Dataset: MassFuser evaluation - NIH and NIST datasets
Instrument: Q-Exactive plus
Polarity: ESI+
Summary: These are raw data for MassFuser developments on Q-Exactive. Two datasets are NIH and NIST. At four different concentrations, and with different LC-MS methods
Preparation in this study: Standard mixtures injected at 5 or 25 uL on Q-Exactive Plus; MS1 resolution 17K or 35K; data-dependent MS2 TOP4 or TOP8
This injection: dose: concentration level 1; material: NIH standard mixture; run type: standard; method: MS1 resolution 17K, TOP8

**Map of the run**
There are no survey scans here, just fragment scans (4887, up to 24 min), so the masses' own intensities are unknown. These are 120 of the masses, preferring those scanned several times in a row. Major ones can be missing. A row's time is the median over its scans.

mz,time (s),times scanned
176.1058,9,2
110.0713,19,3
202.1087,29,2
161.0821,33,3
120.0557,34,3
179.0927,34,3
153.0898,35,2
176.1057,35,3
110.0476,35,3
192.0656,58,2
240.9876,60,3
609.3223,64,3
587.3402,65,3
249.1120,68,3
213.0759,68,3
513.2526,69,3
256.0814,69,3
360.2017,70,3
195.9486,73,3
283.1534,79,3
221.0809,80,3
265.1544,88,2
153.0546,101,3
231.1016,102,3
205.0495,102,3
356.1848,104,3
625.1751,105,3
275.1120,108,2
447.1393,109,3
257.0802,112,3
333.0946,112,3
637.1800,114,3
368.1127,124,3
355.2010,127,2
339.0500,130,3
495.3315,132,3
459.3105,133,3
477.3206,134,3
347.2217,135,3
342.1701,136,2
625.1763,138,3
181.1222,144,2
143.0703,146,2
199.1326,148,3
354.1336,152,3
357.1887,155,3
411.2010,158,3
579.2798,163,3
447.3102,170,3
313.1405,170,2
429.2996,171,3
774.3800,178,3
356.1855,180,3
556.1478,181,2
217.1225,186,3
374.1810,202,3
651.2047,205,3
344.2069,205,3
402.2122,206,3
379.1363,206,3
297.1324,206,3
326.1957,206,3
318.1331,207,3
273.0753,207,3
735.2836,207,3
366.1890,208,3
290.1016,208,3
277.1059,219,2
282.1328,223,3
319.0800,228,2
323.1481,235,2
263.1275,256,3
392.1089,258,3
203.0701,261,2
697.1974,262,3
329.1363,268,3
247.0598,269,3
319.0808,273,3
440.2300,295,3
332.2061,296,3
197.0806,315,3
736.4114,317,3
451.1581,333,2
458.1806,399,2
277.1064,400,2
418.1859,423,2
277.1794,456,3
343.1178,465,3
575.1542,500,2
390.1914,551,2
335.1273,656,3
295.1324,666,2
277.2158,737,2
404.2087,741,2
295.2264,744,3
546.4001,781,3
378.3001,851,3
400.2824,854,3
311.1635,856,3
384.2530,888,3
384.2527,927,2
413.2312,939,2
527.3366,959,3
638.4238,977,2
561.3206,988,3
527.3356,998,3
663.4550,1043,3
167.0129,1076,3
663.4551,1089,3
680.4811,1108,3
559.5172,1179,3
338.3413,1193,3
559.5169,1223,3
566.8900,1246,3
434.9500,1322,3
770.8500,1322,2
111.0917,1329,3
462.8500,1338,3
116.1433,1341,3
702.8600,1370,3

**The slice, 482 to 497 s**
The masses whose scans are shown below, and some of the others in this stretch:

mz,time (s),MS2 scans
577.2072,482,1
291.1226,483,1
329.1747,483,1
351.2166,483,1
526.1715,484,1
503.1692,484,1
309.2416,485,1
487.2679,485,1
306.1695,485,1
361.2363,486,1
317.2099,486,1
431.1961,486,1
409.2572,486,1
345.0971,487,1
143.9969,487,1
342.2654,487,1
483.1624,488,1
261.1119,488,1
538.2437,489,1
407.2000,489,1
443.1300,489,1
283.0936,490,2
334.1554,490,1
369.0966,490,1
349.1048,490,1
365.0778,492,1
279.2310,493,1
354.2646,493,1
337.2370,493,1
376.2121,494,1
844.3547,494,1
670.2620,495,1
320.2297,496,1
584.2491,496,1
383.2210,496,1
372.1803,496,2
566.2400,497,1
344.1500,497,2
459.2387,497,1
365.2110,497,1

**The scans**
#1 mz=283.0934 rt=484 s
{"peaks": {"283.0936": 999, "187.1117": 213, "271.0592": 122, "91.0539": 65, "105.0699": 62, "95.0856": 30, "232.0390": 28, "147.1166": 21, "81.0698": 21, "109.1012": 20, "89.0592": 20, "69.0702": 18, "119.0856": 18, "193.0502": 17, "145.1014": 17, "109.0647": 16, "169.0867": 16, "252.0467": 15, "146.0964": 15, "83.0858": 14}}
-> Ion C15H16NaO4+, likely [M+Na]+ of C15H16O4; structure open. Another ion of the same compound would help confirm this. (p = 0.85).
Assigned peaks: 69.0702: C5H9+; 81.0698: C6H9+; 83.0858: C6H11+; 91.0539: C7H7+; 95.0856: C7H11+; 105.0699: C8H9+; 109.0647: C7H9O+; 109.1012: C8H13+; 119.0856: C9H11+; 145.1014: C11H13+; 147.1166: C11H15+; 169.0867: C9H13O3+; 187.1117: C13H15O+; 193.0502: C10H9O4+; 283.0936: C15H16NaO4+ precursor

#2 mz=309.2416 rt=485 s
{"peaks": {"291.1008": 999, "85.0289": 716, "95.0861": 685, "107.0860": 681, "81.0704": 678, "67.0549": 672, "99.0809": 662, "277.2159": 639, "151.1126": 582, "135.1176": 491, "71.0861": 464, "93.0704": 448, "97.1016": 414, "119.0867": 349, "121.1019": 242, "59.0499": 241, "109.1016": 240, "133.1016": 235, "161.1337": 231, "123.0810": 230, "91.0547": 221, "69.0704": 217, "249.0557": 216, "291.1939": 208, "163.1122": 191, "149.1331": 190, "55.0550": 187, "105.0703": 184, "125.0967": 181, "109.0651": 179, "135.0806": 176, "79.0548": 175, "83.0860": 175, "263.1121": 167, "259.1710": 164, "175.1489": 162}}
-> Ion C19H33O3+, likely [M+H]+ of C19H32O3; structure open. (p = 0.82).
Assigned peaks: 55.0550: C4H7+; 59.0499: C3H7O+; 67.0549: C5H7+; 69.0704: C5H9+; 71.0861: C5H11+; 79.0548: C6H7+; 81.0704: C6H9+; 83.0860: C6H11+; 85.0289: C4H5O2+; 91.0547: C7H7+; 93.0704: C7H9+; 95.0861: C7H11+; 97.1016: C7H13+; 99.0809: C6H11O+; 105.0703: C8H9+; 107.0860: C8H11+; 109.0651: C7H9O+; 109.1016: C8H13+; 121.1019: C9H13+; 123.0810: C8H11O+; 125.0967: C8H13O+; 133.1016: C10H13+; 135.0806: C9H11O+; 135.1176: C10H15+; 149.1331: C11H17+; 151.1126: C10H15O+; 163.1122: C11H15O+; 175.1489: C13H19+; 277.2159: C18H29O2+

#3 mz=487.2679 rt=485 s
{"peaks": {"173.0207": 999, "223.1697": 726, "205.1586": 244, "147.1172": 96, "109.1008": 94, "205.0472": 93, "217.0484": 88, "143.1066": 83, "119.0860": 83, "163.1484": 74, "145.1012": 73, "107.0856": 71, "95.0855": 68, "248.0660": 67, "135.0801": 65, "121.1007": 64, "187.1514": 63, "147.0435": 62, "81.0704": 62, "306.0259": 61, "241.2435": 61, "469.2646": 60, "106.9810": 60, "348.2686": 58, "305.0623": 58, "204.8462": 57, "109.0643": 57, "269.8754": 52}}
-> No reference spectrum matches. Formula candidates: C26H40NaO7+, score 0.12. By mass alone: 163.1484 C12H19+, 147.1172 C11H15+, 145.1012 C11H13+, 121.1007 C9H13+, 119.0860 C9H11+, 109.1008 C8H13+, 107.0856 C8H11+, 95.0855 C7H11+, 81.0704 C6H9+.

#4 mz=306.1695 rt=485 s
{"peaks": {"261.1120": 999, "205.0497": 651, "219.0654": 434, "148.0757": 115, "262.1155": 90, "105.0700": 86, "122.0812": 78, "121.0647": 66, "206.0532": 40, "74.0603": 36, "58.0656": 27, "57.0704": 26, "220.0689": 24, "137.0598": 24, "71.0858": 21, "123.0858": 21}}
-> The ion is C17H24NO4+. (p = 0.98).
Assigned peaks: 105.0700: C8H9+; 121.0647: C8H9O+; 122.0812: C4H12NO3+; 148.0757: C9H10NO+; 205.0497: C11H9O4+; 219.0654: C12H11O4+; 261.1120: C15H17O4+

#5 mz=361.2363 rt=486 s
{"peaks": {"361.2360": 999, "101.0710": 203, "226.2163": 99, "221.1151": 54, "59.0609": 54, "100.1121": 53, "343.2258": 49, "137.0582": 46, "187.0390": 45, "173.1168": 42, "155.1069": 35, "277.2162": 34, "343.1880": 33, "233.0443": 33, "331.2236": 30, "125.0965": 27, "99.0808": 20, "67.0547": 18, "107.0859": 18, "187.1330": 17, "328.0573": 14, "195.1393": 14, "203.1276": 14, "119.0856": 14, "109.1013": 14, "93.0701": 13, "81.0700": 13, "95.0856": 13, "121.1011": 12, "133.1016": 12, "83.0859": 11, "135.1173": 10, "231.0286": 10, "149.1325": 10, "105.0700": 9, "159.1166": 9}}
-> Tentative composition C20H34NaO4+. A better scan would help confirm this.

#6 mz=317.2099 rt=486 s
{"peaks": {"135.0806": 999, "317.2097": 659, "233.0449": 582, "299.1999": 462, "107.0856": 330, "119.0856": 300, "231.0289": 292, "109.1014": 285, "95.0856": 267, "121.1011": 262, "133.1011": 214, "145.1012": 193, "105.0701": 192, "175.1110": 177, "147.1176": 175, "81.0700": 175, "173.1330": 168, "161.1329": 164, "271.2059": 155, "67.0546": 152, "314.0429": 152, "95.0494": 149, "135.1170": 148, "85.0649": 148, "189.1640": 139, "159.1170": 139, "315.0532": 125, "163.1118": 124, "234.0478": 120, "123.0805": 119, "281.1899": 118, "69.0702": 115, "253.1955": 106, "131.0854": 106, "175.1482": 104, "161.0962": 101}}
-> Ion C20H29O3+, likely [M+H]+ of C20H28O3; structure open. (p = 0.84).
Chance of each structure for C20H28O3 [M+H]+: hydroxyretinoate, CC(C=CC1=C(C)C(O)CCC1(C)C)=CC=CC(C)=CC(=O)O, p=0.20; CC1=CCCC2C1(C)CCC(C(=O)O)C2(C)CCc1ccoc1, p=0.11; Hardwickic acid, CC1CCC2(C)C(C(=O)O)=CCCC2C1(C)CCc1ccoc1, p=0.08; CC1=CC(=O)OC1CC1(C)C(C)CCC2(C)C(C=O)=CCCC21, p=0.05; CC1CCC2(C)C(C=O)=CCCC2C1(C)CCC1=COC(=O)C1, p=0.04; none of these, p=0.52
Assigned peaks: 67.0546: C5H7+; 69.0702: C5H9+; 81.0700: C6H9+; 85.0649: C5H9O+; 95.0494: C6H7O+; 95.0856: C7H11+; 105.0701: C8H9+; 107.0856: C8H11+; 109.1014: C8H13+; 119.0856: C9H11+; 121.1011: C9H13+; 123.0805: C8H11O+; 131.0854: C10H11+; 133.1011: C10H13+; 135.0806: C9H11O+; 135.1170: C10H15+; 145.1012: C11H13+; 147.1176: C11H15+; 159.1170: C12H15+; 161.0962: C11H13O+; 161.1329: C12H17+; 163.1118: C11H15O+; 173.1330: C13H17+; 175.1110: C12H15O+; 175.1482: C13H19+; 189.1640: C14H21+; 253.1955: C19H25+; 271.2059: C19H27O+; 281.1899: C20H25O+; 299.1999: C20H27O2+; 317.2097: C20H29O3+ precursor

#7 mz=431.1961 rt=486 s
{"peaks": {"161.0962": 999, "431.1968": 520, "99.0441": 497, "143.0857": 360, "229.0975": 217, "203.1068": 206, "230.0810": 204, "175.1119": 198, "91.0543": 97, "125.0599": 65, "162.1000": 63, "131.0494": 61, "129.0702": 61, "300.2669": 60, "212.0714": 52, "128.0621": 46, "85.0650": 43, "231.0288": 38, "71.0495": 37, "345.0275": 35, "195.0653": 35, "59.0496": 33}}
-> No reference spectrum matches. Formula candidates: C26H27N2O4+, score 0.54. If right, neutral C26H26N2O4, [M+H]+. Under C26H27N2O4+: assigned product ions: 230.0810 C13H12NO3+, 229.0975 C13H13N2O2+, 212.0714 C13H10NO2+, 203.1068 C13H15O2+, 175.1119 C12H15O+, 161.0962 C11H13O+, 143.0857 C11H11+, 131.0494 C9H7O+, 129.0702 C10H9+, 125.0599 C7H9O2+, 99.0441 C5H7O2+, 91.0543 C7H7+, 85.0650 C5H9O+.

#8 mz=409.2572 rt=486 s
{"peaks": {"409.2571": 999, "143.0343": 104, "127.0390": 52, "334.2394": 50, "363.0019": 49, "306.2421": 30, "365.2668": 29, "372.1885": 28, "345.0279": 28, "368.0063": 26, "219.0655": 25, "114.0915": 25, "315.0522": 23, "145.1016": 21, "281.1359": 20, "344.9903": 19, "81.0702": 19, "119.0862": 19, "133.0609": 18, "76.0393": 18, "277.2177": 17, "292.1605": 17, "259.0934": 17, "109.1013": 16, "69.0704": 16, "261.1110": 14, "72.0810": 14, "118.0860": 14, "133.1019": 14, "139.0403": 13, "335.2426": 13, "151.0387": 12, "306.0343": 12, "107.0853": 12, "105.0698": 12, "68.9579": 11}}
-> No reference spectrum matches. No formula scored well. Neutral losses: CO2 to 365.2668. By mass alone: 145.1016 C11H13+, 133.1019 C10H13+, 119.0862 C9H11+, 118.0860 C5H12NO2+, 114.0915 C6H12NO+, 109.1013 C8H13+, 107.0853 C8H11+, 105.0698 C8H9+, 81.0702 C6H9+, 76.0393 C2H6NO2+, 72.0810 C4H10N+, 69.0704 C5H9+.

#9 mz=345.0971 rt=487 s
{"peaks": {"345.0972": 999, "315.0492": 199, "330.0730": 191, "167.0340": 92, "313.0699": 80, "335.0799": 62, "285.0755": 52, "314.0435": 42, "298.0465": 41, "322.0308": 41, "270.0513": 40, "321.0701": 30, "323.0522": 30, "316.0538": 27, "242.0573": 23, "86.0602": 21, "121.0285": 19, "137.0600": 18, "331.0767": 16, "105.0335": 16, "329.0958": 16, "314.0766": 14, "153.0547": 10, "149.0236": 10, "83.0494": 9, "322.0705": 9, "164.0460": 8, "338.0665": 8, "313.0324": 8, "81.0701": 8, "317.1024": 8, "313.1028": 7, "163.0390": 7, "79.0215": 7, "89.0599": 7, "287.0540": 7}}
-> Ion C18H17O7+, likely [M+H]+ of C18H16O7; structure open. (p = 0.95).
Assigned peaks: 81.0701: C6H9+; 83.0494: C5H7O+; 105.0335: C7H5O+; 121.0285: C7H5O2+; 137.0600: C8H9O2+; 149.0236: C8H5O3+; 153.0547: C8H9O3+; 167.0340: C8H7O4+; 242.0573: C14H10O4+•; 270.0513: C15H10O5+•; 285.0755: C16H13O5+; 298.0465: C16H10O6+•; 313.0699: C17H13O6+; 315.0492: C16H11O7+; 330.0730: C17H14O7+•; 345.0972: C18H17O7+ precursor

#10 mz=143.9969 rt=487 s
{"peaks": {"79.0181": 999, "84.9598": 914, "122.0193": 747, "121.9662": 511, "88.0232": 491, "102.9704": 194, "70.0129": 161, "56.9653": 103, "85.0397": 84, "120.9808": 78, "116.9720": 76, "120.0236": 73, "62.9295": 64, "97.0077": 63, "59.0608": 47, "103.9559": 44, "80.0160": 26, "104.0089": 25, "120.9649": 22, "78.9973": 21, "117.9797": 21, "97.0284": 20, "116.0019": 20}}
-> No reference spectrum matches. No formula scored well. By mass alone: 79.0181 C5H3O+.

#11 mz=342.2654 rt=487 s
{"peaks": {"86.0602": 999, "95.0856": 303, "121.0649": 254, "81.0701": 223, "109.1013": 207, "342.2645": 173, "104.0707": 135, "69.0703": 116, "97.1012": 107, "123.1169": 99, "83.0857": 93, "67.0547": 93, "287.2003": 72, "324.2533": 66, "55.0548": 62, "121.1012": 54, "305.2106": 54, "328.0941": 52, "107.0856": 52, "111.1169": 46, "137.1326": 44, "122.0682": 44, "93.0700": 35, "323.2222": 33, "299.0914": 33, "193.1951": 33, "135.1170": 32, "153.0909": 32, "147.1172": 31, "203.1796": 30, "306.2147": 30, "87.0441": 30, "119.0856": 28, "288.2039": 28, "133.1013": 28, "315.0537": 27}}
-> Tentative composition C19H36NO4+. (p = 0.79).
Assigned peaks: 55.0548: C4H7+; 67.0547: C5H7+; 69.0703: C5H9+; 81.0701: C6H9+; 83.0857: C6H11+; 86.0602: C4H8NO+; 95.0856: C7H11+; 97.1012: C7H13+; 104.0707: C4H10NO2+; 107.0856: C8H11+; 109.1013: C8H13+; 111.1169: C8H15+; 121.0649: C8H9O+; 121.1012: C9H13+; 123.1169: C9H15+; 137.1326: C10H17+; 324.2533: C19H34NO3+; 342.2645: C19H36NO4+ precursor

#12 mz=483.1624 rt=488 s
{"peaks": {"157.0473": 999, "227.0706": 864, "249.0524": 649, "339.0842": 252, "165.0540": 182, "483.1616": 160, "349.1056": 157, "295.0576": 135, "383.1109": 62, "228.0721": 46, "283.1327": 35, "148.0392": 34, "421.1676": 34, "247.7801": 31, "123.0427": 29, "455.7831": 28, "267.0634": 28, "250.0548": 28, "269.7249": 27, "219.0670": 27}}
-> Ion C24H28NaO9+, likely [M+Na]+ of C24H28O9; structure open. (p = 0.96).
Assigned peaks: 157.0473: C5H10NaO4+; 165.0540: C9H9O3+; 227.0706: C14H11O3+; 249.0524: C14H10NaO3+; 295.0576: C15H12NaO5+; 339.0842: C17H16NaO6+; 483.1616: C24H28NaO9+ precursor

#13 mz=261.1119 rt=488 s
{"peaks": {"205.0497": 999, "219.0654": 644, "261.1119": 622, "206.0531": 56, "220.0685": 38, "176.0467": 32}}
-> Appears at about the same time as scan 1, and the two masses fit one molecule, C15H16O4, as [M+Na]+ there and [M+H]+ here. So this ion is probably C15H17O4+.
Assigned peaks: 205.0497: C11H9O4+; 219.0654: C12H11O4+; 261.1119: C15H17O4+ precursor

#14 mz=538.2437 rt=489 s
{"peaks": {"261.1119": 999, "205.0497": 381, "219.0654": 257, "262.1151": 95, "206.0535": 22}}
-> Ion C30H36NO8+, likely [2M+NH4]+ of C15H16O4; structure open. Another ion of the same compound would help confirm this. (p = 0.91).
Assigned peaks: 205.0497: C11H9O4+; 219.0654: C12H11O4+; 261.1119: C15H17O4+

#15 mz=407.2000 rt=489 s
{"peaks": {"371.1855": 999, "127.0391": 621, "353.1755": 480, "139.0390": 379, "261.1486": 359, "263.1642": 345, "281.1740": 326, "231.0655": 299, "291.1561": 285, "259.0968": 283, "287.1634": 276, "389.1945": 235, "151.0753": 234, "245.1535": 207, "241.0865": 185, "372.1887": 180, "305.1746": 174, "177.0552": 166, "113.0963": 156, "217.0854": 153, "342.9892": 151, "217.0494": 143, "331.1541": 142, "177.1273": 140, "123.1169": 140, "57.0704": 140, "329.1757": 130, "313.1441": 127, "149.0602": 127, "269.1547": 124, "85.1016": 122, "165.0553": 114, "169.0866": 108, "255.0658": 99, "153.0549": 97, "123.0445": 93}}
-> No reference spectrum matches. No formula scored well. By mass alone: 169.0866 C9H13O3+, 153.0549 C8H9O3+, 139.0390 C7H7O3+, 127.0391 C6H7O3+, 123.1169 C9H15+, 123.0445 C7H7O2+, 113.0963 C7H13O+, 85.1016 C6H13+, 57.0704 C4H9+.

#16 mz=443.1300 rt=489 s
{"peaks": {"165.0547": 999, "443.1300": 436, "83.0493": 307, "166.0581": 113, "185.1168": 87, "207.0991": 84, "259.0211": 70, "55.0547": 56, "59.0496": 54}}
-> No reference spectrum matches. No formula scored well. By mass alone: 83.0493 C5H7O+, 59.0496 C3H7O+, 55.0547 C4H7+.

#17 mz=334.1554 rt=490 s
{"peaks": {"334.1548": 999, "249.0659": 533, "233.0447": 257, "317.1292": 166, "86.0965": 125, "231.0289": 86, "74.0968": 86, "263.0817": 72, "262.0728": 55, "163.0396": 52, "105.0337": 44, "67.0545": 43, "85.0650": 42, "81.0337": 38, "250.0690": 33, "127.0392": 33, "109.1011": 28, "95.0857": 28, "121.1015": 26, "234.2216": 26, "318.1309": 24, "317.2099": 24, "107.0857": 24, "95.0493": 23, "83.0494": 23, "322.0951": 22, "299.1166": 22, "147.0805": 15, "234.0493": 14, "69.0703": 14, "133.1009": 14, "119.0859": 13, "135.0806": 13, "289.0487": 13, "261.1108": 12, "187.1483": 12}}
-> Ion C20H20N3O2+, likely [M+H]+ of C20H19N3O2; structure open. (p = 0.89).
Chance of each structure for C20H19N3O2 [M+H]+: CC(C)CC1NC(=O)c2ccccc2-n2c1nc1ccccc1c2=O, p=0.14; CCCCC1NC(=O)c2ccccc2-n2c1nc1ccccc1c2=O, p=0.04; CCCC1COC2(N1)c1ccccc1-n1c2nc2ccccc2c1=O, p=0.03; CCC(C)C1NC(=O)c2ccccc2-n2c1nc1ccccc1c2=O (in silico), p=0.03; none of these, p=0.76
Assigned peaks: 67.0545: C5H7+; 74.0968: C4H12N+; 81.0337: C5H5O+; 83.0494: C5H7O+; 85.0650: C5H9O+; 86.0965: C5H12N+; 95.0493: C6H7O+; 95.0857: C7H11+; 105.0337: C7H5O+; 107.0857: C8H11+; 109.1011: C8H13+; 121.1015: C9H13+; 249.0659: C15H9N2O2+; 262.0728: C16H10N2O2+•; 263.0817: C16H11N2O2+; 299.1166: C20H15N2O+; 317.1292: C20H17N2O2+; 334.1548: C20H20N3O2+ precursor

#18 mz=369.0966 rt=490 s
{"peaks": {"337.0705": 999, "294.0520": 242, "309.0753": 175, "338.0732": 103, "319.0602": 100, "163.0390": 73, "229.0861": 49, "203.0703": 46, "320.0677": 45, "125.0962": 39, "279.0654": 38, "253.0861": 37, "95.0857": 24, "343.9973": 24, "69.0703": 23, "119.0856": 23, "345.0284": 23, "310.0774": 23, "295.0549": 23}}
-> Ion C20H17O7+, likely [M+H]+ of C20H16O7; structure open. (p = 0.92).
Chance of each structure for C20H16O7 [M+H]+: COC(=O)c1cc(C)cc(OC)c1C1=C(O)C(=O)c2c(O)cccc2C1=O (in silico), p=0.19; CCc1cc(O)c(C2=C(O)C(=O)c3c(O)cccc3C2=O)c(C(=O)OC)c1, p=0.05; none of these, p=0.76
Assigned peaks: 163.0390: C9H7O3+; 203.0703: C12H11O3+; 229.0861: C14H13O3+; 294.0520: C17H10O5+•; 309.0753: C18H13O5+; 319.0602: C19H11O5+; 337.0705: C19H13O6+

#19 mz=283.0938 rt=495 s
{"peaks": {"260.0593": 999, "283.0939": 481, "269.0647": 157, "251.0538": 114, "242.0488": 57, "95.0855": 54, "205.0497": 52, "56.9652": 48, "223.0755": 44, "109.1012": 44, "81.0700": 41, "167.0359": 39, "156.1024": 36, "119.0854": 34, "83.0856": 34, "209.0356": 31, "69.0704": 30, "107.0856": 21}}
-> The ion is C15H16NaO4+. Another ion of the same compound would help confirm this. Some main peaks are unassigned, so the spectrum may be mixed.

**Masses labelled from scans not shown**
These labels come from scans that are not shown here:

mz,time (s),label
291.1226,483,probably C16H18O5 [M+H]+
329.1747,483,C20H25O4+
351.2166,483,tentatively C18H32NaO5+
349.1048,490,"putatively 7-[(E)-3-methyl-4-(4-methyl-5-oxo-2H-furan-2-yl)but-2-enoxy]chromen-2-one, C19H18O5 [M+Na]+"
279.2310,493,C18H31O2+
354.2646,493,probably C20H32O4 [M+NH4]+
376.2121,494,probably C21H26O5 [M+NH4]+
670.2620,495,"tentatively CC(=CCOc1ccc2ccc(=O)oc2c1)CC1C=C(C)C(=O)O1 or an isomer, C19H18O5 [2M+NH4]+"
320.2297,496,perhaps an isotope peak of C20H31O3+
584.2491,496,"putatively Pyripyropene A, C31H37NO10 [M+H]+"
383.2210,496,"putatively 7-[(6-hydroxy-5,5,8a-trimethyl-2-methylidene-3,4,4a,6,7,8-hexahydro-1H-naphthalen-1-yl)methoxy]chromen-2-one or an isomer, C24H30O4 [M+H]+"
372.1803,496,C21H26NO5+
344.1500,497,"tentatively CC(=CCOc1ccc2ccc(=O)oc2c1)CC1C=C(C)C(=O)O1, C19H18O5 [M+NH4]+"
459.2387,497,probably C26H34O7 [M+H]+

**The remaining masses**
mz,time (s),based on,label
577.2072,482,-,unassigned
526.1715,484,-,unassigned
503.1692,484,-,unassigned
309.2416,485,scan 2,probably C19H32O3 [M+H]+
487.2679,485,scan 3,unassigned
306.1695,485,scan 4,C17H24NO4+
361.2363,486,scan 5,tentatively C20H34NaO4+
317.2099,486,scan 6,probably C20H28O3 [M+H]+
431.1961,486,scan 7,unassigned
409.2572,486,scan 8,unassigned
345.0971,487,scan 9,probably C18H16O7 [M+H]+
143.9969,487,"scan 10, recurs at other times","unassigned (perhaps background, or a peak's tail)"
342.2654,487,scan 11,tentatively C19H36NO4+
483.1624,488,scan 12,probably C24H28O9 [M+Na]+
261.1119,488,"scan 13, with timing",probably [M+H]+ of the molecule that gives 283.0936 (C15H16O4)
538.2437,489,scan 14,probably C15H16O4 [2M+NH4]+
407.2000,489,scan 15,unassigned
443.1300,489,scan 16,unassigned
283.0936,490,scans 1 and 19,probably C15H16O4 [M+Na]+
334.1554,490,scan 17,probably C20H19N3O2 [M+H]+
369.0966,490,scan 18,probably C20H16O7 [M+H]+
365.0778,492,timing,probably [M+K]+ of the molecule that gives 349.1048 (C19H18O5)
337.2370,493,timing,probably [M+H]+ of the molecule that gives 354.2646 (C20H32O4)
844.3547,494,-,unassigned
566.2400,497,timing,probably [M+H-H2O]+ of the molecule that gives 584.2491 (putatively Pyripyropene A)
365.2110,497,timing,probably [M+H-H2O]+ of the molecule that gives 383.2210 (C24H30O4)

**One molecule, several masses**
- At 490 s, 2 masses probably come from one molecule, C15H16O4: 283.0936 [M+Na]+ and 261.1119 [M+H]+.
- At 490 s, 2 masses probably come from one molecule, putatively 7-[(E)-3-methyl-4-(4-methyl-5-oxo-2H-furan-2-yl)but-2-enoxy]chromen-2-one (C19H18O5): 349.1048 [M+Na]+ and 365.0778 [M+K]+.
- At 493 s, 2 masses probably come from one molecule, C20H32O4: 354.2646 [M+NH4]+ and 337.2370 [M+H]+.
- At 496 s, 2 masses probably come from one molecule, putatively Pyripyropene A (C31H37NO10): 584.2491 [M+H]+ and 566.2400 [M+H-H2O]+.
- At 496 s, 2 masses probably come from one molecule, putatively 7-[(6-hydroxy-5,5,8a-trimethyl-2-methylidene-3,4,4a,6,7,8-hexahydro-1H-naphthalen-1-yl)methoxy]chromen-2-one or an isomer (C24H30O4): 383.2210 [M+H]+ and 365.2110 [M+H-H2O]+.